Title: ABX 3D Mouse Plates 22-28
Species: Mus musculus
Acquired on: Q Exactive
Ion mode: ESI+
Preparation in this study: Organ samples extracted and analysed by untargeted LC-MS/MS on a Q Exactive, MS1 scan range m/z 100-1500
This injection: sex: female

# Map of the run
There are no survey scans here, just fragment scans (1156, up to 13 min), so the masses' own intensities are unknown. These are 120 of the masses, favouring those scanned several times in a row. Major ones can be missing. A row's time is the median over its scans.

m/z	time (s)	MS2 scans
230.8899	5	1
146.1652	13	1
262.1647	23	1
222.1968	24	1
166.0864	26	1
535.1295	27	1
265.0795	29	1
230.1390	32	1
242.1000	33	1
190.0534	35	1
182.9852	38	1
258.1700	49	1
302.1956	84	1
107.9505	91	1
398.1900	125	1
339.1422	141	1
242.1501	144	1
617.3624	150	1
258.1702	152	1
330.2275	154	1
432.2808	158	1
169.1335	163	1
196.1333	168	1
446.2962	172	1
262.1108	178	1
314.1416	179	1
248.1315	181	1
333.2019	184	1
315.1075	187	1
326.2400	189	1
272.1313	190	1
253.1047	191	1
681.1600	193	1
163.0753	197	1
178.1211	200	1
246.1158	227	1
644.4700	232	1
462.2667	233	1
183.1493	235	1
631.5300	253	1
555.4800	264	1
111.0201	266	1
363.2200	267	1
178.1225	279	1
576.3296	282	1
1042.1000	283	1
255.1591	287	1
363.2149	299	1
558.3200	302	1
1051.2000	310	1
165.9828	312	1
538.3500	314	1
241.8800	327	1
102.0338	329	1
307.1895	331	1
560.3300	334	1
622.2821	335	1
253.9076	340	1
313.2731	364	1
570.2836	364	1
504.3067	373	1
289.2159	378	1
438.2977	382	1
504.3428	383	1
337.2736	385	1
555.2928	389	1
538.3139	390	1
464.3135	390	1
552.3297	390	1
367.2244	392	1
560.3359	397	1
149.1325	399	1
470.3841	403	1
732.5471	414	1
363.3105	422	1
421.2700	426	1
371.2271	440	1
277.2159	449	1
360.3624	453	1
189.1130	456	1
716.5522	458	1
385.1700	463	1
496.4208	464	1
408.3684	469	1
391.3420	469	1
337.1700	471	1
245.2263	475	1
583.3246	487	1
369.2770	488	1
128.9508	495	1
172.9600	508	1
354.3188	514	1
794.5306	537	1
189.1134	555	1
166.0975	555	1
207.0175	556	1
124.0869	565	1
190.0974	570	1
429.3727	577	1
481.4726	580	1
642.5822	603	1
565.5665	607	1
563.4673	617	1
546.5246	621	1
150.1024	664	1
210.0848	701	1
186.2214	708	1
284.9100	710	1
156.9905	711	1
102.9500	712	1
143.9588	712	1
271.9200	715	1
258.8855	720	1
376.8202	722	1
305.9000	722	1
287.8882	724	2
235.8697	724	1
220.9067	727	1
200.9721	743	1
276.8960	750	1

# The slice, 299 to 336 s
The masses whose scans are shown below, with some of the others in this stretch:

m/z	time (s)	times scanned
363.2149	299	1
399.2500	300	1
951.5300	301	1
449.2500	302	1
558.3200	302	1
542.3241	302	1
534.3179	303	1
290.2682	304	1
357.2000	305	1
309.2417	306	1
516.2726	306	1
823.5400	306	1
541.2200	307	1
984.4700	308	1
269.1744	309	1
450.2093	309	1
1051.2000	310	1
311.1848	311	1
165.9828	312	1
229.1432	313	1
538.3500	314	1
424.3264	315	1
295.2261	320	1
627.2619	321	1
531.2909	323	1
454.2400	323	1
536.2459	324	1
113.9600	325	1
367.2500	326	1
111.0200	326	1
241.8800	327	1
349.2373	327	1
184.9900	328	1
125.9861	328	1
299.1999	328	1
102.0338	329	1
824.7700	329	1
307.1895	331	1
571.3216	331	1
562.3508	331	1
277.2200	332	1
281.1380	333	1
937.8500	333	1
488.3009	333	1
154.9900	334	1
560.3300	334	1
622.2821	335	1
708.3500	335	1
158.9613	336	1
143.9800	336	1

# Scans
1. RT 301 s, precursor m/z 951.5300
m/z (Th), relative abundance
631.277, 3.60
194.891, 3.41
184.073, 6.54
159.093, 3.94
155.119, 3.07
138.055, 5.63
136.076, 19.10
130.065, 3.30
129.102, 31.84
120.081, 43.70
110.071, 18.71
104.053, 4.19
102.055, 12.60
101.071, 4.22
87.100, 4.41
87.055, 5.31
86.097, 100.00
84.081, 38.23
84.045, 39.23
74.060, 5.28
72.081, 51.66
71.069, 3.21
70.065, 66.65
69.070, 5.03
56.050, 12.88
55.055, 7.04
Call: Fragments with one fitting formula: 138.055 C7H8NO2+, 136.076 C8H10NO+, 129.102 C6H13N2O+, 120.081 C8H10N+, 110.071 C5H8N3+, 102.055 C4H8NO2+, 87.055 C3H7N2O+, 86.097 C5H12N+, 84.081 C5H10N+, 84.045 C4H6NO+, 74.060 C3H8NO+, 72.081 C4H10N+, 70.065 C4H8N+, 69.070 C5H9+, 56.050 C3H6N+, 55.055 C4H7+.

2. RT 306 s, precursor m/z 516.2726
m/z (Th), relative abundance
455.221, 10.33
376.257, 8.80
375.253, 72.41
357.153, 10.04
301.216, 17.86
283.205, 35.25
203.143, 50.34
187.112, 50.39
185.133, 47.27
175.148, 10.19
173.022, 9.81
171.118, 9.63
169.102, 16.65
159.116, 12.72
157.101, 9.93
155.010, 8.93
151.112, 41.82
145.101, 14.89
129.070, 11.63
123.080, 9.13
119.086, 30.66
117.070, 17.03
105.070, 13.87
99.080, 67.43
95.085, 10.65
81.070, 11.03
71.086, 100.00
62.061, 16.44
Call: Composition C25H43NO8P+; not identified further.
Peak assignments: 455.221: C23H36O7P+ | 375.253: C23H35O4+ | 301.216: C20H29O2+ | 203.143: C14H19O+ | 187.112: C13H15O+ | 185.133: C14H17+ | 175.148: C13H19+ | 173.022: C3H10O6P+ | 171.118: C13H15+ | 169.102: C13H13+ | 159.116: C12H15+ | 157.101: C12H13+ | 155.010: C3H8O5P+ | 151.112: C10H15O+ | 145.101: C11H13+ | 129.070: C10H9+ | 123.080: C8H11O+ | 119.086: C9H11+ | 117.070: C9H9+ | 105.070: C8H9+ | 99.080: C6H11O+ | 95.085: C7H11+ | 81.070: C6H9+ | 71.086: C5H11+ | 62.061: C2H8NO+

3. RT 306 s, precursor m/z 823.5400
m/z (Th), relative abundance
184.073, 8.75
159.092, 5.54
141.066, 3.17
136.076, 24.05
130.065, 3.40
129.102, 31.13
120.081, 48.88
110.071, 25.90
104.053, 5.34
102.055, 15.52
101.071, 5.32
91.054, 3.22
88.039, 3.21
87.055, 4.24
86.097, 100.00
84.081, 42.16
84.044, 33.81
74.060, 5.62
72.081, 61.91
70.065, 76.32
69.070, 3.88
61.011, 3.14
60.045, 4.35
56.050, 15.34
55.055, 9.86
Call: Fragments with one fitting formula: 159.092 C10H11N2+, 136.076 C8H10NO+, 129.102 C6H13N2O+, 120.081 C8H10N+, 110.071 C5H8N3+, 102.055 C4H8NO2+, 101.071 C4H9N2O+, 86.097 C5H12N+, 84.081 C5H10N+, 84.044 C4H6NO+, 74.060 C3H8NO+, 72.081 C4H10N+, 70.065 C4H8N+, 56.050 C3H6N+, 55.055 C4H7+.

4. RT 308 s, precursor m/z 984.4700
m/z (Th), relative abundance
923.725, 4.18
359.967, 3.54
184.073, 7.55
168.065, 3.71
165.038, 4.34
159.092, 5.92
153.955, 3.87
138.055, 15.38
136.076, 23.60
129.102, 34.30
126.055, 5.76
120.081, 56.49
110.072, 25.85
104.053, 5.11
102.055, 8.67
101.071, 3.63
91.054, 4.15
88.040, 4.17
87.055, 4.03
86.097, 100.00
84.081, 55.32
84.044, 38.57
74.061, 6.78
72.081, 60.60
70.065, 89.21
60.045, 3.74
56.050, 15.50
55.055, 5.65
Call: Fragments with one fitting formula: 159.092 C10H11N2+, 138.055 C7H8NO2+, 136.076 C8H10NO+, 126.055 C6H8NO2+, 120.081 C8H10N+, 102.055 C4H8NO2+, 86.097 C5H12N+, 84.081 C5H10N+, 84.044 C4H6NO+, 74.061 C3H8NO+, 72.081 C4H10N+, 70.065 C4H8N+, 56.050 C3H6N+, 55.055 C4H7+.

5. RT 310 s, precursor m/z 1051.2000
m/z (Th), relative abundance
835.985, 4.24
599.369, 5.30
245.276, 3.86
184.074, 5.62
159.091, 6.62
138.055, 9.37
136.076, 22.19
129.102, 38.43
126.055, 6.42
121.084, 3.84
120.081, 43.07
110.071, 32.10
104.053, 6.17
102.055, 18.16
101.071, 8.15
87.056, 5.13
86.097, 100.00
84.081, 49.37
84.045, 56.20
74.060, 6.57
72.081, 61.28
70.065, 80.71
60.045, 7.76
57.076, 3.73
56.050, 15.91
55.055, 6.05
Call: Fragments with one fitting formula: 159.091 C10H11N2+, 138.055 C7H8NO2+, 136.076 C8H10NO+, 129.102 C6H13N2O+, 126.055 C6H8NO2+, 120.081 C8H10N+, 110.071 C5H8N3+, 102.055 C4H8NO2+, 101.071 C4H9N2O+, 87.056 C3H7N2O+, 86.097 C5H12N+, 84.081 C5H10N+, 84.045 C4H6NO+, 74.060 C3H8NO+, 72.081 C4H10N+, 70.065 C4H8N+, 60.045 C2H6NO+, 56.050 C3H6N+, 55.055 C4H7+.

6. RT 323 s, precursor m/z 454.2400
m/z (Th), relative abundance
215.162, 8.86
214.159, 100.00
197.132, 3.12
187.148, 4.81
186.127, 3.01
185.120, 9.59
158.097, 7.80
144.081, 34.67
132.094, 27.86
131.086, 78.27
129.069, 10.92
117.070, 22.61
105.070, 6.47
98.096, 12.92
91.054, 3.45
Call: Fragments with one fitting formula: 158.097 C11H12N+, 144.081 C10H10N+, 131.086 C10H11+, 129.069 C10H9+, 117.070 C9H9+, 105.070 C8H9+, 98.096 C6H12N+. Tentative formulas, best first: C18H36N3O10+ 0.20.

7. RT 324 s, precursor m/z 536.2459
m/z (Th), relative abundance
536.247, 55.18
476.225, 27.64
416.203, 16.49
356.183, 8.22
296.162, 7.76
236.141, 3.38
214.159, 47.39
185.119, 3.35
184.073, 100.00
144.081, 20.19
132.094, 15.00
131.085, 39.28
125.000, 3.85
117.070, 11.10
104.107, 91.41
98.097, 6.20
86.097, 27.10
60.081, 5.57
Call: Mass differences fit C2H4O2 to 476.225. Fragments with one fitting formula: 144.081 C10H10N+, 131.085 C10H11+, 117.070 C9H9+, 104.107 C5H14NO+, 98.097 C6H12N+, 86.097 C5H12N+, 60.081 C3H10N+. Tentative formulas, best first: C25H39NNaO10+ 0.22.

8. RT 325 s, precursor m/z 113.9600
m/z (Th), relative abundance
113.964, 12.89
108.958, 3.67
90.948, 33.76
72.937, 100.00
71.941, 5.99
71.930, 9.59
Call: Reads as inorganic or metal-containing ion.

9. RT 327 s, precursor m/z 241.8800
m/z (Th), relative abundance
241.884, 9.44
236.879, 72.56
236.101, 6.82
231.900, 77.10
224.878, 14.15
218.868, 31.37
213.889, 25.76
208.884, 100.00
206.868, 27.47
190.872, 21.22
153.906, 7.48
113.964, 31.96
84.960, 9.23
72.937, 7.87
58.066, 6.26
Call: Reads as inorganic or metal-containing ion.

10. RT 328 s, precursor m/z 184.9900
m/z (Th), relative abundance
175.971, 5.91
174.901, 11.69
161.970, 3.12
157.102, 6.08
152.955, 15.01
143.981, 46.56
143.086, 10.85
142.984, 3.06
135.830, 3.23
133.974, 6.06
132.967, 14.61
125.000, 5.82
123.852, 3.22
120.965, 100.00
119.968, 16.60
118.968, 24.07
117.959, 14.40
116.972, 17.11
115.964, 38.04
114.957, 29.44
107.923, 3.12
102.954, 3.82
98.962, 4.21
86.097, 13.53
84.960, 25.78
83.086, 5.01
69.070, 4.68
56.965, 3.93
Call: Reads as inorganic or metal-containing ion.

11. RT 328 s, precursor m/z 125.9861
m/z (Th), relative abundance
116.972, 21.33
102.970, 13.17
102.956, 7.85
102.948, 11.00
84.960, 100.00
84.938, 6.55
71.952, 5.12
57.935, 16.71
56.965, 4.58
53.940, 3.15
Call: Reads as inorganic or metal-containing ion.

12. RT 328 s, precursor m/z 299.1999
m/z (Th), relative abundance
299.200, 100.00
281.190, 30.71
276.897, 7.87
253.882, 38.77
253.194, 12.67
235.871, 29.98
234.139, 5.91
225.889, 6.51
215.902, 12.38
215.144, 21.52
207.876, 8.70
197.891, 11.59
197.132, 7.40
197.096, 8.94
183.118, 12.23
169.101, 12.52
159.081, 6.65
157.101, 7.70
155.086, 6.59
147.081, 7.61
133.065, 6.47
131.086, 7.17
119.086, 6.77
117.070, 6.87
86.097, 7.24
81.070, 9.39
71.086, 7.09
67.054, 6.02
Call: Mass differences fit H2O to 281.190, CH2O2 to 253.194. Fragments with one fitting formula: 169.101 C13H13+, 157.101 C12H13+, 155.086 C12H11+, 131.086 C10H11+, 119.086 C9H11+, 117.070 C9H9+, 86.097 C5H12N+, 81.070 C6H9+, 71.086 C5H11+, 67.054 C5H7+.

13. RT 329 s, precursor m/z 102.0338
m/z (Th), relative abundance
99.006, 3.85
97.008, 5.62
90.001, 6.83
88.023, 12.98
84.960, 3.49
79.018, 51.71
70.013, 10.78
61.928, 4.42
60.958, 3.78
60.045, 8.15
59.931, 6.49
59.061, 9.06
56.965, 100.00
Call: Not annotated.

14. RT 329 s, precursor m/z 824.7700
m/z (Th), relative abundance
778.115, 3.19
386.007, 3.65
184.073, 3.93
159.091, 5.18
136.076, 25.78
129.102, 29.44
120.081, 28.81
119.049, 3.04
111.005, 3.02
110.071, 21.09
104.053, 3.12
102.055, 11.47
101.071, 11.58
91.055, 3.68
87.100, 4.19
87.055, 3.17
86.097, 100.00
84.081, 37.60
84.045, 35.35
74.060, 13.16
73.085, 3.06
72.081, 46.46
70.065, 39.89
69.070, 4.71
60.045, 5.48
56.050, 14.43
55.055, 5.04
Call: Fragments with one fitting formula: 159.091 C10H11N2+, 136.076 C8H10NO+, 129.102 C6H13N2O+, 120.081 C8H10N+, 110.071 C5H8N3+, 102.055 C4H8NO2+, 101.071 C4H9N2O+, 86.097 C5H12N+, 84.081 C5H10N+, 84.045 C4H6NO+, 74.060 C3H8NO+, 72.081 C4H10N+, 70.065 C4H8N+, 60.045 C2H6NO+, 56.050 C3H6N+, 55.055 C4H7+.

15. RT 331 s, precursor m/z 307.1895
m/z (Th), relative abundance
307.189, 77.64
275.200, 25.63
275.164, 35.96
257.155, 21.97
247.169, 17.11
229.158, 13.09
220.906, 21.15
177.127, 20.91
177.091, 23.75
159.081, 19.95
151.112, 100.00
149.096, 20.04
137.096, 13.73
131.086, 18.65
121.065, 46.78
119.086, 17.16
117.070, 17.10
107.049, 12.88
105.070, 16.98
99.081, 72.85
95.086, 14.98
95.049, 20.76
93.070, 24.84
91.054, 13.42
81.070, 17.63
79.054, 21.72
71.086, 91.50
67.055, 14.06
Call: Tentative composition C18H27O4+. This ion alone may not settle the call.
Peak assignments: 307.189: precursor | 275.164: C17H23O3+ | 257.155: C17H21O2+ | 247.169: C16H23O2+ | 229.158: C16H21O+ | 177.127: C12H17O+ | 177.091: C11H13O2+ | 159.081: C11H11O+ | 151.112: C10H15O+ | 149.096: C10H13O+ | 137.096: C9H13O+ | 131.086: C10H11+ | 121.065: C8H9O+ | 119.086: C9H11+ | 117.070: C9H9+ | 107.049: C7H7O+ | 105.070: C8H9+ | 99.081: C6H11O+ | 95.086: C7H11+ | 95.049: C6H7O+ | 93.070: C7H9+ | 91.054: C7H7+ | 81.070: C6H9+ | 79.054: C6H7+ | 71.086: C5H11+ | 67.055: C5H7+

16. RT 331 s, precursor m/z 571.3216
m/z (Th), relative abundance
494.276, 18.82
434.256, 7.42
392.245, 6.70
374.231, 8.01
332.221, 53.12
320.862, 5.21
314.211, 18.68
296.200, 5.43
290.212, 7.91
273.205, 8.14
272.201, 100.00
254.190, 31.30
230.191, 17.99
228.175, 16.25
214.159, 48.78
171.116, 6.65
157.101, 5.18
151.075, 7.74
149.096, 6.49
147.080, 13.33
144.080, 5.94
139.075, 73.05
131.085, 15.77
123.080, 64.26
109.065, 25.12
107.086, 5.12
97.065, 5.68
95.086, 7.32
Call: Tentative composition C28H47N2O10+.
Peak assignments: 494.276: C26H40NO8+ | 392.245: C22H34NO5+ | 332.221: C20H30NO3+ | 314.211: C20H28NO2+ | 296.200: C20H26NO+ | 290.212: C18H28NO2+ | 272.201: C18H26NO+ | 254.190: C18H24N+ | 230.191: C16H24N+ | 228.175: C16H22N+ | 214.159: C15H20N+ | 171.116: C13H15+ | 157.101: C12H13+ | 151.075: C9H11O2+ | 149.096: C10H13O+ | 147.080: C10H11O+ | 144.080: C10H10N+ | 139.075: C8H11O2+ | 131.085: C10H11+ | 123.080: C8H11O+ | 109.065: C7H9O+ | 107.086: C8H11+ | 97.065: C6H9O+ | 95.086: C7H11+

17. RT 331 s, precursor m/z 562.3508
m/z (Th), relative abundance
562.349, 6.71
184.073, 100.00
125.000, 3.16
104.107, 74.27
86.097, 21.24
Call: Likely the lipid PC 20:2 (C28H52NO8P, [M+H]+).
Peak assignments: 562.349: precursor | 184.073: C5H15NO4P+ | 104.107: C5H14NO+ | 86.097: C5H12N+

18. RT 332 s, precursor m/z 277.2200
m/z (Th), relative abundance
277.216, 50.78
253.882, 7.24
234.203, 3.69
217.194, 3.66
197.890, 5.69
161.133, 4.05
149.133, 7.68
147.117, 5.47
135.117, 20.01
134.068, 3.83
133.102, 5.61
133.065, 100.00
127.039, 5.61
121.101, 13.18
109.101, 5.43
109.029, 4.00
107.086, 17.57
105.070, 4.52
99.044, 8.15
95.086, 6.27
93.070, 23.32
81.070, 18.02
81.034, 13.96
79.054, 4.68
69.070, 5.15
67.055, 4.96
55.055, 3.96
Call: Fragments with one fitting formula: 69.070 C5H9+. Tentative formulas, best first: C15H33O2S+ 0.10.

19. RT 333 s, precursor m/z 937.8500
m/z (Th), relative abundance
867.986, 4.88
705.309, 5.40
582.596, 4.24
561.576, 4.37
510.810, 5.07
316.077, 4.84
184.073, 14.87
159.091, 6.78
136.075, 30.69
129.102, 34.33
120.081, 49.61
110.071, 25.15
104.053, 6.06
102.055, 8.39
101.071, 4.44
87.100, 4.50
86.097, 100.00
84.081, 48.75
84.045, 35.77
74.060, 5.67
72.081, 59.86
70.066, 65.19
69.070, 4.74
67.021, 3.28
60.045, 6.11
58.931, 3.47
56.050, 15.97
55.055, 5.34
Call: Fragments with one fitting formula: 129.102 C6H13N2O+, 120.081 C8H10N+, 110.071 C5H8N3+, 102.055 C4H8NO2+, 86.097 C5H12N+, 84.081 C5H10N+, 84.045 C4H6NO+, 74.060 C3H8NO+, 72.081 C4H10N+, 70.066 C4H8N+, 60.045 C2H6NO+, 56.050 C3H6N+, 55.055 C4H7+.

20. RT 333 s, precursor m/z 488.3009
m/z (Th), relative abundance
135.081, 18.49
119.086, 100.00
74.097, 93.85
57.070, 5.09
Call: Tentative formulas, best first: C28H42NO6+ 0.85. If C28H42NO6+: fragment formulas: 135.081 C9H11O+, 119.086 C9H11+, 74.097 C4H12N+, 57.070 C4H9+.

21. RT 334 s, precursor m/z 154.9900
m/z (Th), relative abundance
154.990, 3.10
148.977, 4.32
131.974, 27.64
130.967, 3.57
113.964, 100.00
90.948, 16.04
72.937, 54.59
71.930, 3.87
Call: Reads as inorganic or metal-containing ion.

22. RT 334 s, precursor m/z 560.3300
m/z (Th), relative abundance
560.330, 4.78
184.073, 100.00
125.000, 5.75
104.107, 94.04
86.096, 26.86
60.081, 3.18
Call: Tentative composition C26H52NNaO8P+. This ion alone may not settle the call.
Peak assignments: 560.330: precursor | 104.107: C5H14NO+ | 86.096: C5H12N+

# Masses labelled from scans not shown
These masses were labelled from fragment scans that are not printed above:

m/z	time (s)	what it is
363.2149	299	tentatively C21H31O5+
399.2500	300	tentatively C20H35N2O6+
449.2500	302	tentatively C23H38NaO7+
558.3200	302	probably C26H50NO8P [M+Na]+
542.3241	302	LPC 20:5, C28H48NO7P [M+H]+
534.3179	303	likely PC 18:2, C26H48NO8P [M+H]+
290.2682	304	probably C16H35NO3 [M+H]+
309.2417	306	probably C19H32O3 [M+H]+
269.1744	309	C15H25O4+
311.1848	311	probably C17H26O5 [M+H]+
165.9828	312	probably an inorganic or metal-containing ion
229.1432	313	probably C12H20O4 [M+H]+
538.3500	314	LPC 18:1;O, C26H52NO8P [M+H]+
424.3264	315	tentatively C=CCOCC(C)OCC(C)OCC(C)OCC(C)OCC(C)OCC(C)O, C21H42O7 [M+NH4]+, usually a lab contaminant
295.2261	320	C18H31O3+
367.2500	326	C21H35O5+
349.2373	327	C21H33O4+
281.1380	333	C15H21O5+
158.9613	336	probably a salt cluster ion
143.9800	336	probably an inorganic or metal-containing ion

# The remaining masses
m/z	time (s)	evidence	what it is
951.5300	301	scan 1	unassigned
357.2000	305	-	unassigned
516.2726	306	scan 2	C25H43NO8P+
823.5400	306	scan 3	unassigned
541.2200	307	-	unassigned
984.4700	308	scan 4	unassigned
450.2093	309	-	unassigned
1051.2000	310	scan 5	unassigned
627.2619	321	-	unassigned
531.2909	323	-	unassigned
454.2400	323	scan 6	unassigned
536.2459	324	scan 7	unassigned
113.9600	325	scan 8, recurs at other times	probably an inorganic or metal-containing ion (perhaps background, or a peak's tail)
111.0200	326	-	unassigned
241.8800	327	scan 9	probably an inorganic or metal-containing ion
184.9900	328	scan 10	probably an inorganic or metal-containing ion
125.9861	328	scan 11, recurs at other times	probably an inorganic or metal-containing ion (perhaps background, or a peak's tail)
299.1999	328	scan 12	unassigned
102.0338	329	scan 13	unassigned
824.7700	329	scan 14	unassigned
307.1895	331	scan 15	tentatively C18H27O4+
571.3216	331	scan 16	tentatively C28H47N2O10+
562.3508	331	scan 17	likely PC 20:2, C28H52NO8P [M+H]+
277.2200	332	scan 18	unassigned
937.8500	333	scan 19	unassigned
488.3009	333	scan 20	unassigned
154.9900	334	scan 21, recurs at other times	probably an inorganic or metal-containing ion (perhaps background, or a peak's tail)
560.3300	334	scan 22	tentatively C26H52NNaO8P+
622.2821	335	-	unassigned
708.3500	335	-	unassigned